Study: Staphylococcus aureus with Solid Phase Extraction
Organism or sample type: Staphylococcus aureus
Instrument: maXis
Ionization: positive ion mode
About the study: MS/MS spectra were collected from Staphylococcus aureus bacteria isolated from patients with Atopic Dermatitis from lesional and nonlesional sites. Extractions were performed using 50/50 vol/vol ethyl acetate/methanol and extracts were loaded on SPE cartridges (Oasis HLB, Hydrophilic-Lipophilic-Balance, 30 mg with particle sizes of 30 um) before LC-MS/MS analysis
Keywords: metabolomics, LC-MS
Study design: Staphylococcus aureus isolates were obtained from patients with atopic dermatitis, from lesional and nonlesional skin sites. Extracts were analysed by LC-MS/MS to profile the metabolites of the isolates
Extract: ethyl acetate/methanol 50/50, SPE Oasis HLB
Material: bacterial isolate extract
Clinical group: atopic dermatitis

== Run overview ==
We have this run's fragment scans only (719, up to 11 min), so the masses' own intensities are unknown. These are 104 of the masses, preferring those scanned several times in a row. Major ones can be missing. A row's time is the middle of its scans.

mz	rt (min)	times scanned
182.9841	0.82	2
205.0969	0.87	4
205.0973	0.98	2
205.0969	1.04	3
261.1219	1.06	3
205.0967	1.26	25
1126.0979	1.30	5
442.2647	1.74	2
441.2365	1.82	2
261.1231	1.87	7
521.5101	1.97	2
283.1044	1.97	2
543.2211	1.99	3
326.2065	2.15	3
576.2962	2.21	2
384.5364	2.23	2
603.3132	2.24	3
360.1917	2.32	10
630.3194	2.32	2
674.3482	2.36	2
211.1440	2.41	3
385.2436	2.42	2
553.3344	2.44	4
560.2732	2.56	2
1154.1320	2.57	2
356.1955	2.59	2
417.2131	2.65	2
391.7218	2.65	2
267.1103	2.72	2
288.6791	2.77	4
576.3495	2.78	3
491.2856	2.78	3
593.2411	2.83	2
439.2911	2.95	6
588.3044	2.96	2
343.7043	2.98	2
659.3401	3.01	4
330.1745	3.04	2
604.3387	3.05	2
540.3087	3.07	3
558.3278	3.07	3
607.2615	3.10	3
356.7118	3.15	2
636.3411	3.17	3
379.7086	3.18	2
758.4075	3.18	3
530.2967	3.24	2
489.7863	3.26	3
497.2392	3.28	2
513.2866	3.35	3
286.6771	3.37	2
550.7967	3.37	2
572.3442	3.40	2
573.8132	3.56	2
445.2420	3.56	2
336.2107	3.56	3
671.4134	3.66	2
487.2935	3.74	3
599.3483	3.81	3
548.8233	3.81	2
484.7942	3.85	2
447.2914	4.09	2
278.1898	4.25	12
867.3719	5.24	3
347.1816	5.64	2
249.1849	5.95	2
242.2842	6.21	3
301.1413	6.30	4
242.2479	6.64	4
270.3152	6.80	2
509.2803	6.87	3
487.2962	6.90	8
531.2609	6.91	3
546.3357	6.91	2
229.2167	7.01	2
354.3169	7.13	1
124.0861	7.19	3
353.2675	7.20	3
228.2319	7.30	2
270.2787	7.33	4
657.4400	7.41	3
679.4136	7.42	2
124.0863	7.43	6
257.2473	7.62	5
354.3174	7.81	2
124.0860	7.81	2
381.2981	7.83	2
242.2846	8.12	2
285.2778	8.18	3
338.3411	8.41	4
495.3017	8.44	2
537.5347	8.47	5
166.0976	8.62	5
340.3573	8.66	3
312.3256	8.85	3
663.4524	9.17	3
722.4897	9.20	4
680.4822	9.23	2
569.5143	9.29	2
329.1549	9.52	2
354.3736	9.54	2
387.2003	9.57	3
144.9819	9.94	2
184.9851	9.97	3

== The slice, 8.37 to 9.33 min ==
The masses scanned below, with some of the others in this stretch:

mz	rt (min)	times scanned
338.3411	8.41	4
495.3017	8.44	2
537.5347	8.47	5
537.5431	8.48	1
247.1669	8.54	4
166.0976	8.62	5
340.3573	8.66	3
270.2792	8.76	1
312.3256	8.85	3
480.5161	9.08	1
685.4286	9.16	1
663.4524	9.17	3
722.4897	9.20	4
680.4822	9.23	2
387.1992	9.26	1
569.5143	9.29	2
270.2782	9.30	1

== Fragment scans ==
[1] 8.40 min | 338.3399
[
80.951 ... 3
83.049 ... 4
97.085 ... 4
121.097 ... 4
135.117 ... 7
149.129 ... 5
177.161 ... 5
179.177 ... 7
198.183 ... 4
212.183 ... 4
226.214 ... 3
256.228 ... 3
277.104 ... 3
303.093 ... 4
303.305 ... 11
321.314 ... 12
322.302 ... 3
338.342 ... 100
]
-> Tentative composition C22H44NO+.
Assigned peaks:
m/z 83.049 C5H7O+
m/z 135.117 C10H15+
m/z 177.161 C13H21+
m/z 179.177 C13H23+ loss of C9H21NO
m/z 198.183 C12H24NO+ loss of C10H20
m/z 226.214 C14H28NO+ loss of C8H16
m/z 303.305 C22H39+ loss of H2O + NH3
m/z 321.314 C22H41O+ loss of NH3
m/z 338.342 precursor

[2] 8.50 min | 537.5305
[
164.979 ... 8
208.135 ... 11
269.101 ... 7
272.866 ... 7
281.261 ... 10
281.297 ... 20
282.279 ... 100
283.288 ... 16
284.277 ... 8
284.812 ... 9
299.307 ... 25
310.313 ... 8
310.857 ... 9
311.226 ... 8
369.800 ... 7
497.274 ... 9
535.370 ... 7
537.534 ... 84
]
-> Tentatively N-[2-(hexadecanoylamino)ethyl]hexadecanamide, CCCCCCCCCCCCCCCC(=O)NCCNC(=O)CCCCCCCCCCCCCCC or a related isomer (C34H68N2O2, [M+H]+). Class: Fatty Acyls. A better scan would help confirm this.
Assigned peaks:
m/z 281.261 C17H33N2O+
m/z 281.297 C18H37N2+
m/z 282.279 C18H36NO+
m/z 299.307 C18H39N2O+
m/z 537.534 precursor

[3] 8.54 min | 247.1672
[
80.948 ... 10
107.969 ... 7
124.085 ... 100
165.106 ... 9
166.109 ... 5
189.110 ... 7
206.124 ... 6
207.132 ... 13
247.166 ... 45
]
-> Tentative composition C12H19N6+.
Assigned peaks:
m/z 124.085 C6H10N3+ loss of C6H9N3
m/z 166.109 C7H12N5+ loss of C5H7N
m/z 247.166 precursor

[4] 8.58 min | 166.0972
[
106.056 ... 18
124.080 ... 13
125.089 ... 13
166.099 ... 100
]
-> Tentative composition C8H12N3O+. A better scan would help confirm this.

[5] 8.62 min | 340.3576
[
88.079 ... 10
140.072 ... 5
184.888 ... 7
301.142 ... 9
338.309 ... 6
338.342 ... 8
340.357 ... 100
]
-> Composition C22H46NO+; not identified further. A better scan would help confirm this.

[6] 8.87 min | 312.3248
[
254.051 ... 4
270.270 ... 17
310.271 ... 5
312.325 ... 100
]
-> Tentative composition C20H42NO+. A better scan would help confirm this.

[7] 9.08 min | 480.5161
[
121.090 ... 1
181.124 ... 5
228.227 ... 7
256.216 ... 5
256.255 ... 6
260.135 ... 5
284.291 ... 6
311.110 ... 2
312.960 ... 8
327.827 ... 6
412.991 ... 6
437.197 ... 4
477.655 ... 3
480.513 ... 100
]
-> Tentative composition C32H66NO+. A better scan would help confirm this.

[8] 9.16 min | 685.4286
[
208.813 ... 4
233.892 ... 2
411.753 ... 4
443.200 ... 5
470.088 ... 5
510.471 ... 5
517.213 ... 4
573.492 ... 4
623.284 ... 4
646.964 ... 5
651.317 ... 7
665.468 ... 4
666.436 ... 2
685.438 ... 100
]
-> Composition C42H63NaO4P+; not identified further. Another ion of the same compound would help confirm this.

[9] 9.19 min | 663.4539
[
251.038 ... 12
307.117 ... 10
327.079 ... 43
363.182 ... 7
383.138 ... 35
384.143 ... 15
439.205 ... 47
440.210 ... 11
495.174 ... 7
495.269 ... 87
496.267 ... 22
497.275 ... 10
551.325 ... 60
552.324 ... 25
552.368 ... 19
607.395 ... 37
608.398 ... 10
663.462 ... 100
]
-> Level 3: C42H63O4P | [M+H]+ | Tris(2,4-di-tert-butylphenyl)phosphate or isomer | CC(C)(C)c1ccc(OP(=O)(Oc2ccc(C(C)(C)C)cc2C(C)(C)C)Oc2ccc(C(C)(C)C)cc2C(C)(C)C)c(C(C)(C)C)c1. Belongs to Organic acids and derivatives > Organic phosphoric acids and derivatives.
Assigned peaks:
m/z 383.138 C22H24O4P+
m/z 439.205 C26H32O4P+
m/z 495.269 C30H40O4P+ loss of C12H24
m/z 497.275 C30H42O4P+ loss of C12H22
m/z 551.325 C34H48O4P+ loss of C8H16
m/z 607.395 C38H56O4P+ loss of C4H8

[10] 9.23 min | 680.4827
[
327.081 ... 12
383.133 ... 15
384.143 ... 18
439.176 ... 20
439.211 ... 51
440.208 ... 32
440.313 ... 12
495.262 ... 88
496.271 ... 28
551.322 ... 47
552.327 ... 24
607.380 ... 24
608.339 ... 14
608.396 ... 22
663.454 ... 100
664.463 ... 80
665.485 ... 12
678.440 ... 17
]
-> Appears at about the same time as scan 9, and together they fit one molecule, C42H63O4P, as [M+H]+ there and [M+NH4]+ here. The ion is then C42H67NO4P+.
Assigned peaks:
m/z 495.262 C30H40O4P+ loss of C12H27N
m/z 551.322 C34H48O4P+ loss of C8H19N
m/z 552.327 C33H47NO4P+ loss of C9H20
m/z 663.454 C42H64O4P+ loss of NH3

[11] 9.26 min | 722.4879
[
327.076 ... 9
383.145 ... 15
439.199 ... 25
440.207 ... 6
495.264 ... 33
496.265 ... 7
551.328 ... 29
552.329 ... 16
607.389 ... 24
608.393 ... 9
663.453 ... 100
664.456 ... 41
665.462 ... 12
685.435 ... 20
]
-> Tentative composition C44H69NO5P+.
Assigned peaks:
m/z 439.199 C26H32O4P+
m/z 495.264 C30H40O4P+
m/z 551.328 C34H48O4P+ loss of C10H21NO
m/z 607.389 C38H56O4P+ loss of C6H13NO
m/z 663.453 C42H64O4P+ loss of C2H5NO
m/z 665.462 C42H66O4P+ loss of C2H3NO

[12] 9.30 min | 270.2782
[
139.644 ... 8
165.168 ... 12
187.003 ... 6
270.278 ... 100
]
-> Tentative composition C17H36NO+. A better scan would help confirm this.

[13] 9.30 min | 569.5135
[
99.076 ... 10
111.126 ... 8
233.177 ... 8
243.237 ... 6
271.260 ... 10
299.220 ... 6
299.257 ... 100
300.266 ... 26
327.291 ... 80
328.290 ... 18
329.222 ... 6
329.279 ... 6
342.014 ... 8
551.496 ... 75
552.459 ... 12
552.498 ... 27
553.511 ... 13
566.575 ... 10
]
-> Tentative composition C35H69O5+.
Assigned peaks:
m/z 271.260 C17H35O2+
m/z 299.220 C17H31O4+
m/z 299.257 C18H35O3+
m/z 327.291 C20H39O3+
m/z 551.496 C35H67O4+ loss of H2O

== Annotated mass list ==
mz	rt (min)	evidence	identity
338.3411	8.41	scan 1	tentatively C22H44NO+
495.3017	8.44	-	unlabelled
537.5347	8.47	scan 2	tentatively N-[2-(hexadecanoylamino)ethyl]hexadecanamide or an isomer, C34H68N2O2 [M+H]+, usually a lab contaminant
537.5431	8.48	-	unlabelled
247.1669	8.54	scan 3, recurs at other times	tentatively C12H19N6+ (perhaps background, or a peak's tail)
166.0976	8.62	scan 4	tentatively C8H12N3O+
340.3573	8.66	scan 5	probably C22H46NO+
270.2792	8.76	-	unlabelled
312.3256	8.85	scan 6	tentatively C20H42NO+
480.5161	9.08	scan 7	tentatively C32H66NO+
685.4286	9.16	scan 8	probably C42H63NaO4P+
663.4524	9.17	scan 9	tentatively Tris(2,4-di-tert-butylphenyl)phosphate or an isomer, C42H63O4P [M+H]+, usually a lab contaminant
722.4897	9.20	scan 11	tentatively C44H69NO5P+
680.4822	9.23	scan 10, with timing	probably [M+NH4]+ of the molecule that gives 663.4524 (tentatively Tris(2,4-di-tert-butylphenyl)phosphate or an isomer), usually a lab contaminant
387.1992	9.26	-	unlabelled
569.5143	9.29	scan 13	tentatively C35H69O5+
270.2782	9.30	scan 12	tentatively C17H36NO+

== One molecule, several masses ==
- At 9.17 min, 2 masses probably come from one molecule, tentatively Tris(2,4-di-tert-butylphenyl)phosphate or an isomer (C42H63O4P), usually a lab contaminant: 663.4524 [M+H]+ and 680.4822 [M+NH4]+.